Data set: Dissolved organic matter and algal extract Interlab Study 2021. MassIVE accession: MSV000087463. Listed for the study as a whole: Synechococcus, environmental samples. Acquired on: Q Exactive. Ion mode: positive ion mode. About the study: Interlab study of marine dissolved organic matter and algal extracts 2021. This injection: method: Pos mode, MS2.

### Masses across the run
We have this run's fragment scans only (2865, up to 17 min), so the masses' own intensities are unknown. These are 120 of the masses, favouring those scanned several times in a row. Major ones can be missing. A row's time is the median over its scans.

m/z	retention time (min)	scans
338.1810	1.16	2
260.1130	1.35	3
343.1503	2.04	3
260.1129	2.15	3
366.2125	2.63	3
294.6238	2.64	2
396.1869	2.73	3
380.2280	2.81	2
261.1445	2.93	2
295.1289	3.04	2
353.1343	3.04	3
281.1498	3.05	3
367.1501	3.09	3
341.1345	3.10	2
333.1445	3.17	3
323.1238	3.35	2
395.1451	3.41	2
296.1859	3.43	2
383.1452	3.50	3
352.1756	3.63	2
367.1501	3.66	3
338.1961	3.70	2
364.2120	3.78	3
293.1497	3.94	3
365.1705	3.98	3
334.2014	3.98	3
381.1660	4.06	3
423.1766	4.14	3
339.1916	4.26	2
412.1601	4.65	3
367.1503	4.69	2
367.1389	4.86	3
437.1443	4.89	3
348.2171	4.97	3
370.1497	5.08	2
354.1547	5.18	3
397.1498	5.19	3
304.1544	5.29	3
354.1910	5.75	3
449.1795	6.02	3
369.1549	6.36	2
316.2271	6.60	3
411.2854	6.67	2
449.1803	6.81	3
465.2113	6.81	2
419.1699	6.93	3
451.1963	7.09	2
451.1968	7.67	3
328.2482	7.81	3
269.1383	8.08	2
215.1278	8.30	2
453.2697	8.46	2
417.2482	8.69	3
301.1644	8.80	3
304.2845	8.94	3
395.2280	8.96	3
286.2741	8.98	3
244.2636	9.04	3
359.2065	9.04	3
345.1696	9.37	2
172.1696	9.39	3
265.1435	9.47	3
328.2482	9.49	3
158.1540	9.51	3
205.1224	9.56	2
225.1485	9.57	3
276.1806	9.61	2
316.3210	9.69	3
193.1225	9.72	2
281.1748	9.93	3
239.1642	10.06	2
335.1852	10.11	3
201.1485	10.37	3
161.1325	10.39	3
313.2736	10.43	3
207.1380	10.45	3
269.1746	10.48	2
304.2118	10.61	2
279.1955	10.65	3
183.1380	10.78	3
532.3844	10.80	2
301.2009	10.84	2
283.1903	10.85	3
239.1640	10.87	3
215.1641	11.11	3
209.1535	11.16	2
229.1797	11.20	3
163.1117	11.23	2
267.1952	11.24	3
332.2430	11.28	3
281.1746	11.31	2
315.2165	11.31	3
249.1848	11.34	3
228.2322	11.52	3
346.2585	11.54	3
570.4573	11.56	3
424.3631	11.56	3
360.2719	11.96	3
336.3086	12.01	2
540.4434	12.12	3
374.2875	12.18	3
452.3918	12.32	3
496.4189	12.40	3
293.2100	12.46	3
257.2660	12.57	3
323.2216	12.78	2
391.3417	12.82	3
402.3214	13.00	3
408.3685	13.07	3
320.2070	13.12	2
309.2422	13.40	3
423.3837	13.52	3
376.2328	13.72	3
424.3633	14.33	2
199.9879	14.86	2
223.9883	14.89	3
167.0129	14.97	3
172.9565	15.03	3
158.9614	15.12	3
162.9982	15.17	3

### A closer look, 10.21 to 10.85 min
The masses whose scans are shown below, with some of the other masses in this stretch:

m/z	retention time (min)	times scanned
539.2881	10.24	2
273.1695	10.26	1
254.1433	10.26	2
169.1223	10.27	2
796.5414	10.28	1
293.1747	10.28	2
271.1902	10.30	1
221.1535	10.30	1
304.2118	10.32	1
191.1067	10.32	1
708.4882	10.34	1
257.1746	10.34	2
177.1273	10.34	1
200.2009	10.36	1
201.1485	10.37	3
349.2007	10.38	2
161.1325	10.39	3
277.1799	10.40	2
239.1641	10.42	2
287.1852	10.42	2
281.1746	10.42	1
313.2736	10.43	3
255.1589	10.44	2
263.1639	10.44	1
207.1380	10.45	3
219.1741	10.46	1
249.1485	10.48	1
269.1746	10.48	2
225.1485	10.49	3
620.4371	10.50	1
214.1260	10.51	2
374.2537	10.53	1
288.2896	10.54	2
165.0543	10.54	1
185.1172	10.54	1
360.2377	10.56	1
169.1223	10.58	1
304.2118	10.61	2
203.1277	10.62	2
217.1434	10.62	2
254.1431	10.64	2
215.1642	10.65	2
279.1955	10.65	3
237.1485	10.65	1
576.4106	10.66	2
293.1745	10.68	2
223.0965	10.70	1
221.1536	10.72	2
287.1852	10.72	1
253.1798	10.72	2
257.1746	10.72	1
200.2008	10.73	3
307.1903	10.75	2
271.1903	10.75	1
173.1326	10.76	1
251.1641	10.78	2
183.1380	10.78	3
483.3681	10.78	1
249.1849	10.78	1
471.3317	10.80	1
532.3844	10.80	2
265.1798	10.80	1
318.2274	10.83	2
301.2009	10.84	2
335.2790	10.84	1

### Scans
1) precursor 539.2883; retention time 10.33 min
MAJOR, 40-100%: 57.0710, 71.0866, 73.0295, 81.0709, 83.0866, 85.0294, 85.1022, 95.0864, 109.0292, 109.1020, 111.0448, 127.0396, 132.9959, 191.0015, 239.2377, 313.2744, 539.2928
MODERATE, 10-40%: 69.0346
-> The ion is C25H47O10S+. Another ion of the same compound would help confirm this. Estimated probability 0.91.
Peak formulas, by exact mass: 57.0710 C4H9+ | 69.0346 C4H5O+ | 71.0866 C5H11+ | 73.0295 C3H5O2+ | 81.0709 C6H9+ | 83.0866 C6H11+ | 85.0294 C4H5O2+ | 85.1022 C6H13+ | 95.0864 C7H11+ | 109.0292 C6H5O2+ | 109.1020 C8H13+ | 111.0448 C6H7O2+ | 127.0396 C6H7O3+ | 132.9959 C4H5O3S+ | 191.0015 C6H7O5S+ | 239.2377 C16H31O+ | 539.2928 C25H47O10S+ precursor

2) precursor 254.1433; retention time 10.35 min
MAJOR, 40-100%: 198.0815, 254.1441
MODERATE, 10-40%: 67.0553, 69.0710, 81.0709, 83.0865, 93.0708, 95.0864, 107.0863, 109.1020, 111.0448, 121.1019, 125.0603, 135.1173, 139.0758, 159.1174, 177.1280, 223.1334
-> Irgarol, CSc1nc(NC2CC2)nc(NC(C)(C)C)n1 or a close isomer (C11H19N5S, [M+H]+). Estimated probability 0.93.
Peak formulas, by exact mass: 67.0553 C5H7+ (C6H13N5S lost) | 69.0710 C5H9+ (C6H11N5S lost) | 81.0709 C6H9+ (C5H11N5S lost) | 83.0865 C6H11+ (C5H9N5S lost) | 93.0708 C7H9+ (C4H11N5S lost) | 95.0864 C7H11+ (C4H9N5S lost) | 107.0863 C8H11+ (C3H9N5S lost) | 109.1020 C8H13+ (C3H7N5S lost) | 177.1280 C10H15N3+• | 198.0815 C7H12N5S+ (C4H8 lost) | 254.1441 C11H20N5S+ precursor
Chance of each structure for C11H19N5S [M+H]+: 13% Irgarol, CSc1nc(NC2CC2)nc(NC(C)(C)C)n1 | 87% not listed

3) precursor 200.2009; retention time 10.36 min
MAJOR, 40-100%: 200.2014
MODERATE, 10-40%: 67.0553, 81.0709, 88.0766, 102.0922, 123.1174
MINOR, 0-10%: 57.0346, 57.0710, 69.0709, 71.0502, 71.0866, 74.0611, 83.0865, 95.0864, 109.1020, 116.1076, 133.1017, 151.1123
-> C12H26NO+; most likely C12H25NO as [M+H]+. No structure assigned. Estimated probability 0.94.
Peak formulas, by exact mass: 57.0346 C3H5O+ (C9H21N lost) | 57.0710 C4H9+ (C8H17NO lost) | 67.0553 C5H7+ | 69.0709 C5H9+ (C7H17NO lost) | 71.0502 C4H7O+ (C8H19N lost) | 71.0866 C5H11+ (C7H15NO lost) | 74.0611 C3H8NO+ (C9H18 lost) | 81.0709 C6H9+ | 83.0865 C6H11+ (C6H15NO lost) | 88.0766 C4H10NO+ (C8H16 lost) | 95.0864 C7H11+ | 102.0922 C5H12NO+ (C7H14 lost) | 109.1020 C8H13+ | 116.1076 C6H14NO+ (C6H12 lost) | 123.1174 C9H15+ | 200.2014 C12H26NO+ precursor

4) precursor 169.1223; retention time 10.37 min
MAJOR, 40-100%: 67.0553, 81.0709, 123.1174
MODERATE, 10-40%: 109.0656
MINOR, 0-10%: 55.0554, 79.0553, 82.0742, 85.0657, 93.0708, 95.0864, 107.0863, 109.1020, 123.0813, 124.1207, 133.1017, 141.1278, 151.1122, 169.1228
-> The ion is C10H17O2+. Estimated probability 1.00.
Peak formulas, by exact mass: 67.0553 C5H7+ (C5H10O2 lost) | 79.0553 C6H7+ (C4H10O2 lost) | 81.0709 C6H9+ (C4H8O2 lost) | 93.0708 C7H9+ (C3H8O2 lost) | 95.0864 C7H11+ (C3H6O2 lost) | 107.0863 C8H11+ (C2H6O2 lost) | 109.0656 C7H9O+ (C3H8O lost) | 109.1020 C8H13+ (C2H4O2 lost) | 123.1174 C9H15+ (CH2O2 lost) | 141.1278 C9H17O+ (CO lost) | 151.1122 C10H15O+ (H2O lost) | 169.1228 C10H17O2+ precursor

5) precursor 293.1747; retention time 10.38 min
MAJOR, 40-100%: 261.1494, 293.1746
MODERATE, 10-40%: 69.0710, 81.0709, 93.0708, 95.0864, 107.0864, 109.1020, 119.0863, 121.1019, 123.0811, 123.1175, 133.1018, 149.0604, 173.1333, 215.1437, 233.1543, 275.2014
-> The ion is C17H25O4+. Estimated probability 1.00.
Peak formulas, by exact mass: 69.0710 C5H9+ | 81.0709 C6H9+ | 93.0708 C7H9+ | 95.0864 C7H11+ (C10H14O4 lost) | 107.0864 C8H11+ (C9H14O4 lost) | 109.1020 C8H13+ (C9H12O4 lost) | 119.0863 C9H11+ (C8H14O4 lost) | 123.1175 C9H15+ (C8H10O4 lost) | 149.0604 C9H9O2+ (C8H16O2 lost) | 173.1333 C13H17+ (C4H8O4 lost) | 215.1437 C15H19O+ (C2H6O3 lost) | 233.1543 C15H21O2+ (C2H4O2 lost) | 261.1494 C16H21O3+ (CH4O lost) | 293.1746 C17H25O4+ precursor

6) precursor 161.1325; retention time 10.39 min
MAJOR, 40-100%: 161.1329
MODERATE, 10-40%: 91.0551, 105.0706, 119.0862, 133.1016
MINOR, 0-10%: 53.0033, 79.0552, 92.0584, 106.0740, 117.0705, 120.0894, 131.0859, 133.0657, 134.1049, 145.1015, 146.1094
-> The ion is C12H17+. Estimated probability 1.00.
Peak formulas, by exact mass: 91.0551 C7H7+ (C5H10 lost) | 105.0706 C8H9+ (C4H8 lost) | 119.0862 C9H11+ (C3H6 lost) | 161.1329 C12H17+ precursor

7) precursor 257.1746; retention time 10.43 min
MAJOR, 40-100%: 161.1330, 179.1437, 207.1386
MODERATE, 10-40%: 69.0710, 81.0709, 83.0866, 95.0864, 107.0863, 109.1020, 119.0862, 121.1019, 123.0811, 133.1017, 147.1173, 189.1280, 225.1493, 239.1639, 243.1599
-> C14H25O4+; most likely C14H24O4 as [M+H]+. No structure assigned. Estimated probability 0.95.
Peak formulas, by exact mass: 69.0710 C5H9+ (C9H16O4 lost) | 81.0709 C6H9+ (C8H16O4 lost) | 83.0866 C6H11+ (C8H14O4 lost) | 95.0864 C7H11+ (C7H14O4 lost) | 107.0863 C8H11+ (C6H14O4 lost) | 109.1020 C8H13+ (C6H12O4 lost) | 119.0862 C9H11+ | 147.1173 C11H15+ | 161.1330 C12H17+ | 179.1437 C12H19O+ (C2H6O3 lost) | 189.1280 C13H17O+ | 207.1386 C13H19O2+ | 225.1493 C13H21O3+ (CH4O lost) | 243.1599 C13H23O4+ (CH2 lost)

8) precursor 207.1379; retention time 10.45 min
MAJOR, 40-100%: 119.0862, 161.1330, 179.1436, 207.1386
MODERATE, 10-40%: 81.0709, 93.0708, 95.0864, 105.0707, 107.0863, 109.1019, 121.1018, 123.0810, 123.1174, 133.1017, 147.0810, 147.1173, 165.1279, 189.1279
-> The ion is C13H19O2+. Estimated probability 1.00.
Peak formulas, by exact mass: 81.0709 C6H9+ (C7H10O2 lost) | 93.0708 C7H9+ (C6H10O2 lost) | 95.0864 C7H11+ (C6H8O2 lost) | 105.0707 C8H9+ (C5H10O2 lost) | 107.0863 C8H11+ (C5H8O2 lost) | 109.1019 C8H13+ (C5H6O2 lost) | 119.0862 C9H11+ (C4H8O2 lost) | 123.1174 C9H15+ (C4H4O2 lost) | 147.0810 C10H11O+ (C3H8O lost) | 147.1173 C11H15+ (C2H4O2 lost) | 161.1330 C12H17+ (CH2O2 lost) | 165.1279 C11H17O+ (C2H2O lost) | 179.1436 C12H19O+ (CO lost) | 189.1279 C13H17O+ (H2O lost) | 207.1386 C13H19O2+ precursor

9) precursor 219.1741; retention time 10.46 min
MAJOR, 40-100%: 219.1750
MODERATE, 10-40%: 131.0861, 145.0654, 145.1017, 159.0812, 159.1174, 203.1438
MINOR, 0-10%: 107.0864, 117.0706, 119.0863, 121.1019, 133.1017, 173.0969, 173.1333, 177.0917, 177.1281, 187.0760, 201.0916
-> The ion is C15H23O+. Estimated probability 1.00.
Peak formulas, by exact mass: 107.0864 C8H11+ (C7H12O lost) | 117.0706 C9H9+ (C6H14O lost) | 119.0863 C9H11+ (C6H12O lost) | 131.0861 C10H11+ (C5H12O lost) | 159.1174 C12H15+ (C3H8O lost) | 173.1333 C13H17+ (C2H6O lost) | 177.1281 C12H17O+ (C3H6 lost) | 203.1438 C14H19O+ (CH4 lost) | 219.1750 C15H23O+ precursor

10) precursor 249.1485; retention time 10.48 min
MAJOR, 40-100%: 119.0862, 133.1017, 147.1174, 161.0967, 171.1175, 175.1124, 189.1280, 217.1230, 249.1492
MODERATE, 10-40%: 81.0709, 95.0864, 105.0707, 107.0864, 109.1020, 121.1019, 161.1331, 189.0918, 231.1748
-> The ion is C15H21O3+. Estimated probability 1.00.
Peak formulas, by exact mass: 81.0709 C6H9+ (C9H12O3 lost) | 95.0864 C7H11+ (C8H10O3 lost) | 105.0707 C8H9+ (C7H12O3 lost) | 107.0864 C8H11+ (C7H10O3 lost) | 109.1020 C8H13+ (C7H8O3 lost) | 119.0862 C9H11+ (C6H10O3 lost) | 147.1174 C11H15+ (C4H6O3 lost) | 161.0967 C11H13O+ (C4H8O2 lost) | 161.1331 C12H17+ (C3H4O3 lost) | 171.1175 C13H15+ (C2H6O3 lost) | 175.1124 C12H15O+ (C3H6O2 lost) | 189.0918 C12H13O2+ (C3H8O lost) | 189.1280 C13H17O+ (C2H4O2 lost) | 217.1230 C14H17O2+ (CH4O lost) | 249.1492 C15H21O3+ precursor

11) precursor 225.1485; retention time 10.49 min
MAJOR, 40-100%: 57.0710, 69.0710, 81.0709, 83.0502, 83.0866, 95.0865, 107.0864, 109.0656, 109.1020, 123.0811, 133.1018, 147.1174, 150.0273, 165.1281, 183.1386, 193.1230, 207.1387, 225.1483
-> [M+H]+ of C13H20O3. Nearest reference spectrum Methyl jasmonate, C1(CC(=O)OC)CCC(=O)C1CC=CCC; the fit is partial, so an isomer is as likely. (Fatty Acyls).
Peak formulas, by exact mass: 57.0710 C4H9+ (C9H12O3 lost) | 69.0710 C5H9+ (C8H12O3 lost) | 81.0709 C6H9+ (C7H12O3 lost) | 83.0502 C5H7O+ (C8H14O2 lost) | 83.0866 C6H11+ (C7H10O3 lost) | 95.0865 C7H11+ (C6H10O3 lost) | 107.0864 C8H11+ (C5H10O3 lost) | 109.0656 C7H9O+ (C6H12O2 lost) | 109.1020 C8H13+ (C5H8O3 lost) | 147.1174 C11H15+ (C2H6O3 lost) | 165.1281 C11H17O+ (C2H4O2 lost) | 193.1230 C12H17O2+ (CH4O lost) | 207.1387 C13H19O2+ (H2O lost) | 225.1483 C13H21O3+ precursor

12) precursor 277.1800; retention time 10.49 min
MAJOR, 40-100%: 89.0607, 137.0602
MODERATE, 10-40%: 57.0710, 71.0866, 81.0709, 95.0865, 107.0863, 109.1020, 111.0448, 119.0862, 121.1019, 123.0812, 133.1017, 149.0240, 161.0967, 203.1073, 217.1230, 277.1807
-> The ion is C17H25O3+. Estimated probability 1.00.
Peak formulas, by exact mass: 57.0710 C4H9+ | 71.0866 C5H11+ | 81.0709 C6H9+ (C11H16O3 lost) | 95.0865 C7H11+ (C10H14O3 lost) | 107.0863 C8H11+ (C9H14O3 lost) | 109.1020 C8H13+ (C9H12O3 lost) | 111.0448 C6H7O2+ (C11H18O lost) | 119.0862 C9H11+ (C8H14O3 lost) | 137.0602 C8H9O2+ (C9H16O lost) | 149.0240 C8H5O3+ (C9H20 lost) | 161.0967 C11H13O+ (C6H12O2 lost) | 203.1073 C13H15O2+ (C4H10O lost) | 217.1230 C14H17O2+ (C3H8O lost) | 277.1807 C17H25O3+ precursor

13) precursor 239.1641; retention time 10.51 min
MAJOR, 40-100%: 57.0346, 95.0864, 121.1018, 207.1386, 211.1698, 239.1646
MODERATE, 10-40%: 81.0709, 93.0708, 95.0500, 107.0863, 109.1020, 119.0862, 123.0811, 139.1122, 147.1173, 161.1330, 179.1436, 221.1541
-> Comes out with scan 7, and the two masses fit one molecule, C14H24O4, as [M+H]+ there and [M+H-H2O]+ here. That would make the ion C14H23O3+.
Peak formulas, by exact mass: 57.0346 C3H5O+ (C11H18O2 lost) | 81.0709 C6H9+ (C8H14O3 lost) | 93.0708 C7H9+ (C7H14O3 lost) | 95.0500 C6H7O+ (C8H16O2 lost) | 95.0864 C7H11+ (C7H12O3 lost) | 107.0863 C8H11+ (C6H12O3 lost) | 109.1020 C8H13+ (C6H10O3 lost) | 119.0862 C9H11+ (C5H12O3 lost) | 139.1122 C9H15O+ (C5H8O2 lost) | 147.1173 C11H15+ (C3H8O3 lost) | 161.1330 C12H17+ (C2H6O3 lost) | 179.1436 C12H19O+ (C2H4O2 lost) | 207.1386 C13H19O2+ (CH4O lost) | 211.1698 C13H23O2+ (CO lost) | 239.1646 C14H23O3+ precursor

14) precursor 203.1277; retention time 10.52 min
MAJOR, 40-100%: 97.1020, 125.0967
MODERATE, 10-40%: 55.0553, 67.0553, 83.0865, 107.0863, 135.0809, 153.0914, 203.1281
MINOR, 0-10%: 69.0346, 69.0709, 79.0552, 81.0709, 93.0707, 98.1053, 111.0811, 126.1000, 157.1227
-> The ion is C10H19O4+. May be an in-source fragment. Estimated probability 1.00.
Peak formulas, by exact mass: 55.0553 C4H7+ (C6H12O4 lost) | 67.0553 C5H7+ (C5H12O4 lost) | 69.0346 C4H5O+ (C6H14O3 lost) | 69.0709 C5H9+ (C5H10O4 lost) | 79.0552 C6H7+ | 81.0709 C6H9+ (C4H10O4 lost) | 83.0865 C6H11+ (C4H8O4 lost) | 93.0707 C7H9+ | 97.1020 C7H13+ (C3H6O4 lost) | 107.0863 C8H11+ | 111.0811 C7H11O+ (C3H8O3 lost) | 125.0967 C8H13O+ (C2H6O3 lost) | 153.0914 C9H13O2+ | 157.1227 C9H17O2+ (CH2O2 lost) | 203.1281 C10H19O4+ precursor

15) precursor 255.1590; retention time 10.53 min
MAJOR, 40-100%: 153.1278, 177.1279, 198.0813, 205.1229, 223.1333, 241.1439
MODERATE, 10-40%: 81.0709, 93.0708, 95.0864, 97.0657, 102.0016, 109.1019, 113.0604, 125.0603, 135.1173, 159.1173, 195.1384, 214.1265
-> The ion is C14H23O4+. Estimated probability 1.00.
Peak formulas, by exact mass: 81.0709 C6H9+ (C8H14O4 lost) | 93.0708 C7H9+ (C7H14O4 lost) | 95.0864 C7H11+ (C7H12O4 lost) | 97.0657 C6H9O+ (C8H14O3 lost) | 109.1019 C8H13+ (C6H10O4 lost) | 113.0604 C6H9O2+ (C8H14O2 lost) | 125.0603 C7H9O2+ (C7H14O2 lost) | 135.1173 C10H15+ (C4H8O4 lost) | 153.1278 C10H17O+ (C4H6O3 lost) | 159.1173 C12H15+ | 177.1279 C12H17O+ (C2H6O3 lost) | 195.1384 C12H19O2+ (C2H4O2 lost) | 205.1229 C13H17O2+ | 223.1333 C13H19O3+ (CH4O lost)

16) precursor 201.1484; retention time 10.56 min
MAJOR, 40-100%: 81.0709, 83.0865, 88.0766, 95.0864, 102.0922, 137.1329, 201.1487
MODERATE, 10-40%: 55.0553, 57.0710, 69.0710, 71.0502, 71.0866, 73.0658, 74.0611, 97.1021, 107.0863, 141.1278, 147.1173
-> C11H21O3+; most likely C11H20O3 as [M+H]+. No structure assigned. Estimated probability 0.97.
Peak formulas, by exact mass: 55.0553 C4H7+ (C7H14O3 lost) | 57.0710 C4H9+ (C7H12O3 lost) | 69.0710 C5H9+ (C6H12O3 lost) | 71.0502 C4H7O+ (C7H14O2 lost) | 71.0866 C5H11+ (C6H10O3 lost) | 73.0658 C4H9O+ (C7H12O2 lost) | 81.0709 C6H9+ (C5H12O3 lost) | 83.0865 C6H11+ (C5H10O3 lost) | 95.0864 C7H11+ (C4H10O3 lost) | 97.1021 C7H13+ (C4H8O3 lost) | 107.0863 C8H11+ | 137.1329 C10H17+ (CH2O2 + H2O lost) | 141.1278 C9H17O+ (C2H4O2 lost) | 147.1173 C11H15+ (3 H2O lost) | 201.1487 C11H21O3+ precursor

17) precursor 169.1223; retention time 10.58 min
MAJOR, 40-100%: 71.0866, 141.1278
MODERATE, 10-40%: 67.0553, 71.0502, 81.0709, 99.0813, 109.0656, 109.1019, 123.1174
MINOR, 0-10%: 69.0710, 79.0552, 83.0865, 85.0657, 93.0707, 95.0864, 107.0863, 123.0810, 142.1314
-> The ion is C10H17O2+. Estimated probability 1.00.
Peak formulas, by exact mass: 67.0553 C5H7+ (C5H10O2 lost) | 69.0710 C5H9+ (C5H8O2 lost) | 71.0502 C4H7O+ (C6H10O lost) | 71.0866 C5H11+ (C5H6O2 lost) | 79.0552 C6H7+ (C4H10O2 lost) | 81.0709 C6H9+ (C4H8O2 lost) | 83.0865 C6H11+ (C4H6O2 lost) | 85.0657 C5H9O+ (C5H8O lost) | 93.0707 C7H9+ (C3H8O2 lost) | 95.0864 C7H11+ (C3H6O2 lost) | 99.0813 C6H11O+ (C4H6O lost) | 107.0863 C8H11+ (C2H6O2 lost) | 109.0656 C7H9O+ (C3H8O lost) | 109.1019 C8H13+ (C2H4O2 lost) | 123.1174 C9H15+ (CH2O2 lost) | 141.1278 C9H17O+ (CO lost)

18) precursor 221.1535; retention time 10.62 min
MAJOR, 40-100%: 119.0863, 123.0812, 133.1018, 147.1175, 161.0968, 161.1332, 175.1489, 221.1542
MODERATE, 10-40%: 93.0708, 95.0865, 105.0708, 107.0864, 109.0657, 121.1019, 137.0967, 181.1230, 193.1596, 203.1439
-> The ion is C14H21O2+. Estimated probability 0.99.
Peak formulas, by exact mass: 93.0708 C7H9+ (C7H12O2 lost) | 95.0865 C7H11+ (C7H10O2 lost) | 105.0708 C8H9+ (C6H12O2 lost) | 107.0864 C8H11+ (C6H10O2 lost) | 109.0657 C7H9O+ (C7H12O lost) | 119.0863 C9H11+ (C5H10O2 lost) | 137.0967 C9H13O+ (C5H8O lost) | 147.1175 C11H15+ (C3H6O2 lost) | 161.0968 C11H13O+ (C3H8O lost) | 161.1332 C12H17+ (C2H4O2 lost) | 175.1489 C13H19+ (CH2O2 lost) | 181.1230 C11H17O2+ (C3H4 lost) | 193.1596 C13H21O+ (CO lost) | 203.1439 C14H19O+ (H2O lost) | 221.1542 C14H21O2+ precursor

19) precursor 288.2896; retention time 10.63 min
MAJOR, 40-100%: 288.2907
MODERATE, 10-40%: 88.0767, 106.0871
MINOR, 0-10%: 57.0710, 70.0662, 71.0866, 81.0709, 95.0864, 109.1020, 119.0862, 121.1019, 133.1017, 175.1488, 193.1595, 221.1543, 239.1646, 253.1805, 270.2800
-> The ion is C17H38NO2+. Estimated probability 0.95.
Peak formulas, by exact mass: 57.0710 C4H9+ | 71.0866 C5H11+ | 81.0709 C6H9+ | 95.0864 C7H11+ | 109.1020 C8H13+ | 270.2800 C17H36NO+ (H2O lost) | 288.2907 C17H38NO2+ precursor

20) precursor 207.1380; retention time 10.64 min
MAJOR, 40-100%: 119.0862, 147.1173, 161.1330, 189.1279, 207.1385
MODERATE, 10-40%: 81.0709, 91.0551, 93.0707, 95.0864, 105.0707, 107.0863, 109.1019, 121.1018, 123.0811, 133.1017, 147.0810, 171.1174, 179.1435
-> Appears at about the same time as scan 11, and the two masses fit one molecule, C13H20O3, as [M+H]+ there and [M+H-H2O]+ here. That would make the ion C13H19O2+.
Peak formulas, by exact mass: 81.0709 C6H9+ (C7H10O2 lost) | 91.0551 C7H7+ (C6H12O2 lost) | 93.0707 C7H9+ (C6H10O2 lost) | 95.0864 C7H11+ (C6H8O2 lost) | 105.0707 C8H9+ (C5H10O2 lost) | 107.0863 C8H11+ (C5H8O2 lost) | 109.1019 C8H13+ (C5H6O2 lost) | 119.0862 C9H11+ (C4H8O2 lost) | 147.0810 C10H11O+ (C3H8O lost) | 147.1173 C11H15+ (C2H4O2 lost) | 161.1330 C12H17+ (CH2O2 lost) | 171.1174 C13H15+ (2 H2O lost) | 179.1435 C12H19O+ (CO lost) | 189.1279 C13H17O+ (H2O lost) | 207.1385 C13H19O2+ precursor

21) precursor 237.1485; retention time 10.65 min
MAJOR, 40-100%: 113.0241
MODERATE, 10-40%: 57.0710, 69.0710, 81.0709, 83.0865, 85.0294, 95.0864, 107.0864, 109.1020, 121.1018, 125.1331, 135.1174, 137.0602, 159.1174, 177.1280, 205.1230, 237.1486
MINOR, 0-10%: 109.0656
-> The ion is C14H21O3+. Estimated probability 0.99.
Peak formulas, by exact mass: 57.0710 C4H9+ (C10H12O3 lost) | 69.0710 C5H9+ (C9H12O3 lost) | 81.0709 C6H9+ (C8H12O3 lost) | 83.0865 C6H11+ (C8H10O3 lost) | 85.0294 C4H5O2+ (C10H16O lost) | 95.0864 C7H11+ (C7H10O3 lost) | 107.0864 C8H11+ (C6H10O3 lost) | 109.0656 C7H9O+ (C7H12O2 lost) | 109.1020 C8H13+ (C6H8O3 lost) | 113.0241 C5H5O3+ (C9H16 lost) | 125.1331 C9H17+ (C5H4O3 lost) | 135.1174 C10H15+ (C4H6O3 lost) | 137.0602 C8H9O2+ (C6H12O lost) | 159.1174 C12H15+ (C2H6O3 lost) | 177.1280 C12H17O+ (C2H4O2 lost) | 205.1230 C13H17O2+ (CH4O lost) | 237.1486 C14H21O3+ precursor

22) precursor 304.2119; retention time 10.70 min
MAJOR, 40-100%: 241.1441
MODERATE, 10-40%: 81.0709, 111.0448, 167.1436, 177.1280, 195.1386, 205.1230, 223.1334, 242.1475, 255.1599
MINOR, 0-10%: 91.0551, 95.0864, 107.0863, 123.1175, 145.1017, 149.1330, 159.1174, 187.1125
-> C15H30NO5+; most likely C15H26O5 as [M+NH4]+. No structure assigned. Estimated probability 0.96.
Peak formulas, by exact mass: 81.0709 C6H9+ | 91.0551 C7H7+ | 95.0864 C7H11+ | 107.0863 C8H11+ | 111.0448 C6H7O2+ | 123.1175 C9H15+ (C6H15NO5 lost) | 149.1330 C11H17+ | 159.1174 C12H15+ | 167.1436 C11H19O+ (C4H11NO4 lost) | 177.1280 C12H17O+ | 187.1125 C13H15O+ | 195.1386 C12H19O2+ | 205.1230 C13H17O2+ | 223.1334 C13H19O3+ | 241.1441 C13H21O4+ | 255.1599 C14H23O4+

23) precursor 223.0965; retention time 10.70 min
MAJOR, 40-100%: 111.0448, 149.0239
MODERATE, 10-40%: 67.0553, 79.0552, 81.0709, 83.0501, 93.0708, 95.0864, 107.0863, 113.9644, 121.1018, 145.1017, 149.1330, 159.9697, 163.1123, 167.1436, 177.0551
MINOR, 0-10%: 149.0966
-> C12H15O4+; most likely C12H14O4 as [M+H]+. No structure assigned. Estimated probability 0.99.
Peak formulas, by exact mass: 67.0553 C5H7+ (C7H8O4 lost) | 79.0552 C6H7+ (C6H8O4 lost) | 81.0709 C6H9+ (C6H6O4 lost) | 83.0501 C5H7O+ (C7H8O3 lost) | 93.0708 C7H9+ (C5H6O4 lost) | 95.0864 C7H11+ (C5H4O4 lost) | 107.0863 C8H11+ (C4H4O4 lost) | 111.0448 C6H7O2+ (C6H8O2 lost) | 149.0239 C8H5O3+ (C4H10O lost) | 149.0966 C10H13O+ (C2H2O3 lost) | 177.0551 C10H9O3+ (C2H6O lost)

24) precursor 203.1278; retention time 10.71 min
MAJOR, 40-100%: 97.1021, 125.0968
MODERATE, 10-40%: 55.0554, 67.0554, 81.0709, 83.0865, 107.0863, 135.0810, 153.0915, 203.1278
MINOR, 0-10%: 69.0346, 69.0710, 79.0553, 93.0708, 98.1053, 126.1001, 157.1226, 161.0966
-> The ion is C10H19O4+. May be an in-source fragment. Estimated probability 1.00.
Peak formulas, by exact mass: 55.0554 C4H7+ (C6H12O4 lost) | 67.0554 C5H7+ (C5H12O4 lost) | 69.0346 C4H5O+ (C6H14O3 lost) | 69.0710 C5H9+ (C5H10O4 lost) | 79.0553 C6H7+ | 81.0709 C6H9+ (C4H10O4 lost) | 83.0865 C6H11+ (C4H8O4 lost) | 93.0708 C7H9+ | 97.1021 C7H13+ (C3H6O4 lost) | 107.0863 C8H11+ | 125.0968 C8H13O+ (C2H6O3 lost) | 153.0915 C9H13O2+ | 157.1226 C9H17O2+ (CH2O2 lost) | 203.1278 C10H19O4+ precursor

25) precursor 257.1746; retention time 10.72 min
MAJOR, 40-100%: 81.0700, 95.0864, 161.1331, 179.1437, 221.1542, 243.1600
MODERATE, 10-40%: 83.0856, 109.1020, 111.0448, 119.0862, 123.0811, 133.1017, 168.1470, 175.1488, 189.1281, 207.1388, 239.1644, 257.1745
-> The ion is C14H25O4+. Estimated probability 1.00.
Peak formulas, by exact mass: 81.0700 C6H9+ (C8H16O4 lost) | 83.0856 C6H11+ (C8H14O4 lost) | 95.0864 C7H11+ (C7H14O4 lost) | 109.1020 C8H13+ (C6H12O4 lost) | 111.0448 C6H7O2+ (C8H18O2 lost) | 119.0862 C9H11+ | 161.1331 C12H17+ | 175.1488 C13H19+ | 179.1437 C12H19O+ (C2H6O3 lost) | 189.1281 C13H17O+ | 207.1388 C13H19O2+ | 221.1542 C14H21O2+ (2 H2O lost) | 243.1600 C13H23O4+ (CH2 lost) | 257.1745 C14H25O4+ precursor

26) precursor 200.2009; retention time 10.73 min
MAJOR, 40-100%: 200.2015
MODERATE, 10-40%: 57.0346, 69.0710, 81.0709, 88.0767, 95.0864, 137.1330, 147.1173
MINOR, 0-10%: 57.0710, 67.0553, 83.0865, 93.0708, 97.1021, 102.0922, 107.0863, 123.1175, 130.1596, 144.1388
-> The ion is C12H26NO+. Estimated probability 1.00.
Peak formulas, by exact mass: 57.0346 C3H5O+ (C9H21N lost) | 57.0710 C4H9+ (C8H17NO lost) | 67.0553 C5H7+ | 69.0710 C5H9+ (C7H17NO lost) | 81.0709 C6H9+ | 83.0865 C6H11+ (C6H15NO lost) | 93.0708 C7H9+ | 95.0864 C7H11+ | 97.1021 C7H13+ (C5H13NO lost) | 107.0863 C8H11+ | 123.1175 C9H15+ | 137.1330 C10H17+ | 200.2015 C12H26NO+ precursor

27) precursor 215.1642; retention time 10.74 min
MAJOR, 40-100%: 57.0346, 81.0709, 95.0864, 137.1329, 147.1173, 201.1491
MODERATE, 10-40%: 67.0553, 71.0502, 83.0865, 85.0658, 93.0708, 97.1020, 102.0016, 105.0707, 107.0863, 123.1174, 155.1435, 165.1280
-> C12H23O3+; most likely C12H22O3 as [M+H]+. No structure assigned. Estimated probability 0.99.
Peak formulas, by exact mass: 57.0346 C3H5O+ (C9H18O2 lost) | 67.0553 C5H7+ (C7H16O3 lost) | 71.0502 C4H7O+ (C8H16O2 lost) | 81.0709 C6H9+ (C6H14O3 lost) | 83.0865 C6H11+ (C6H12O3 lost) | 85.0658 C5H9O+ (C7H14O2 lost) | 93.0708 C7H9+ | 95.0864 C7H11+ (C5H12O3 lost) | 97.1020 C7H13+ (C5H10O3 lost) | 105.0707 C8H9+ | 107.0863 C8H11+ | 123.1174 C9H15+ (C3H8O3 lost) | 137.1329 C10H17+ (C2H6O3 lost) | 147.1173 C11H15+ | 155.1435 C10H19O+ (C2H4O2 lost) | 165.1280 C11H17O+ | 201.1491 C11H21O3+ (CH2 lost)

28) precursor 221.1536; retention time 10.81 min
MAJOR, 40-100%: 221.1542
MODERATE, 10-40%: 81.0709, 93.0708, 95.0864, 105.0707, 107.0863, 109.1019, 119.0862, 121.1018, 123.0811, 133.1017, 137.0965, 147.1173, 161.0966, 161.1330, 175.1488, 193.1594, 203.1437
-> The ion is C14H21O2+. Estimated probability 1.00.
Peak formulas, by exact mass: 81.0709 C6H9+ (C8H12O2 lost) | 93.0708 C7H9+ (C7H12O2 lost) | 95.0864 C7H11+ (C7H10O2 lost) | 105.0707 C8H9+ (C6H12O2 lost) | 107.0863 C8H11+ (C6H10O2 lost) | 109.1019 C8H13+ (C6H8O2 lost) | 119.0862 C9H11+ (C5H10O2 lost) | 137.0965 C9H13O+ (C5H8O lost) | 147.1173 C11H15+ (C3H6O2 lost) | 161.0966 C11H13O+ (C3H8O lost) | 161.1330 C12H17+ (C2H4O2 lost) | 175.1488 C13H19+ (CH2O2 lost) | 193.1594 C13H21O+ (CO lost) | 203.1437 C14H19O+ (H2O lost) | 221.1542 C14H21O2+ precursor

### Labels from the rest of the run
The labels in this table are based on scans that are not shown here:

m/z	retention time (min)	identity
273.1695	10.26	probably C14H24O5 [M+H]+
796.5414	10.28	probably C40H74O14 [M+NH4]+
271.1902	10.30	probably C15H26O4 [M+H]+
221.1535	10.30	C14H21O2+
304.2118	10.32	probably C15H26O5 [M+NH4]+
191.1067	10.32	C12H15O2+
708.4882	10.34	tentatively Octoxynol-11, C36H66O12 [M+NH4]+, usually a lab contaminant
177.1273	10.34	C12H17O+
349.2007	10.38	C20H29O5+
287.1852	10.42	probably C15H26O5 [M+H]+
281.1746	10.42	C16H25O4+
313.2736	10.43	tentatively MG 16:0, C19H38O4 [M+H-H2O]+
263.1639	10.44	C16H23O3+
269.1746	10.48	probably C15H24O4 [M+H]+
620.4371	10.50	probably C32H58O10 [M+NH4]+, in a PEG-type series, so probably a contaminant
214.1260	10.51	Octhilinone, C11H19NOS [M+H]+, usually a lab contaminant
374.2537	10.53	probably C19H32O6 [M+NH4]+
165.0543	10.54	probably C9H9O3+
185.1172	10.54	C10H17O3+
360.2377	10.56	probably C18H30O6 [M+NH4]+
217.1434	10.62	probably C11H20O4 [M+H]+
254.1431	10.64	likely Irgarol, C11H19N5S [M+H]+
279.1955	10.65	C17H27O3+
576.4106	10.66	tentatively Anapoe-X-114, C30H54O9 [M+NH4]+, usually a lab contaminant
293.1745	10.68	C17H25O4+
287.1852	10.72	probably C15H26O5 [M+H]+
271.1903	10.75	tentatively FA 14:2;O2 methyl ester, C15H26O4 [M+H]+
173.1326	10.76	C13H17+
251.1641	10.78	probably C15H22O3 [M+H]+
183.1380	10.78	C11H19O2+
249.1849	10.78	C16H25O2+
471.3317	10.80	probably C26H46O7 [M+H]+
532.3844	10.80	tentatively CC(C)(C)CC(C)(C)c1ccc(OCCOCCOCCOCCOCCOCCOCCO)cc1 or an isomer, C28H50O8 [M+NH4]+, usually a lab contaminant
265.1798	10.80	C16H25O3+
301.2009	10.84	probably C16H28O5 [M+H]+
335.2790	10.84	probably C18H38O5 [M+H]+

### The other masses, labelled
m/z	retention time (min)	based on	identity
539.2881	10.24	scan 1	probably C25H47O10S+
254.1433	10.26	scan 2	Irgarol or an isomer, C11H19N5S [M+H]+
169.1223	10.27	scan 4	C10H17O2+
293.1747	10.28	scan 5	C17H25O4+
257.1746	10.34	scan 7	probably C14H24O4 [M+H]+
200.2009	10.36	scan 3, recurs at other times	probably C12H25NO [M+H]+ (perhaps background, or a peak's tail)
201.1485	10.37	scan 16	probably C11H20O3 [M+H]+
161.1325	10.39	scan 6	C12H17+
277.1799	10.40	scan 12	C17H25O3+
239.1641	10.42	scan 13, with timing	probably [M+H-H2O]+ of the molecule that gives 257.1746 (C14H24O4)
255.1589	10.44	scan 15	C14H23O4+
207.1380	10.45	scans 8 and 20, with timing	probably [M+H-H2O]+ of the molecule that gives 225.1485 (tentatively Methyl jasmonate or an isomer)
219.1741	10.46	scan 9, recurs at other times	C15H23O+ (perhaps background, or a peak's tail)
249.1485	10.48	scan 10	C15H21O3+
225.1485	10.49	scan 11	tentatively Methyl jasmonate or an isomer, C13H20O3 [M+H]+
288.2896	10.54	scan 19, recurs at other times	C17H38NO2+ (perhaps background, or a peak's tail)
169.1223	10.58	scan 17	C10H17O2+
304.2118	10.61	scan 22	probably C15H26O5 [M+NH4]+
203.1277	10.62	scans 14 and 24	C10H19O4+
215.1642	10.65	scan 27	probably C12H22O3 [M+H]+
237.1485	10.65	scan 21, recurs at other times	C14H21O3+ (perhaps background, or a peak's tail)
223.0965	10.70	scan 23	probably C12H14O4 [M+H]+
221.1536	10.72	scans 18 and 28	C14H21O2+
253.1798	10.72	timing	probably [M+H-H2O]+ of the molecule that gives 271.1903 (tentatively FA 14:2;O2 methyl ester)
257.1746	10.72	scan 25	C14H25O4+
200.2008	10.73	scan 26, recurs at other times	C12H26NO+ (perhaps background, or a peak's tail)
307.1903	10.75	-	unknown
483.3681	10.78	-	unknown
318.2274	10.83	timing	probably [M+NH4]+ of the molecule that gives 301.2009 (C16H28O5)

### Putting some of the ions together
- At 10.34 min, 2 masses probably come from one molecule, C14H24O4: 257.1746 [M+H]+ and 239.1641 [M+H-H2O]+.
- At 10.49 min, 2 masses probably come from one molecule, tentatively Methyl jasmonate or an isomer (C13H20O3): 225.1485 [M+H]+ and 207.1380 [M+H-H2O]+.
- At 10.75 min, 2 masses probably come from one molecule, tentatively FA 14:2;O2 methyl ester (C15H26O4): 271.1903 [M+H]+ and 253.1798 [M+H-H2O]+.
- At 10.84 min, 2 masses probably come from one molecule, C16H28O5: 301.2009 [M+H]+ and 318.2274 [M+NH4]+.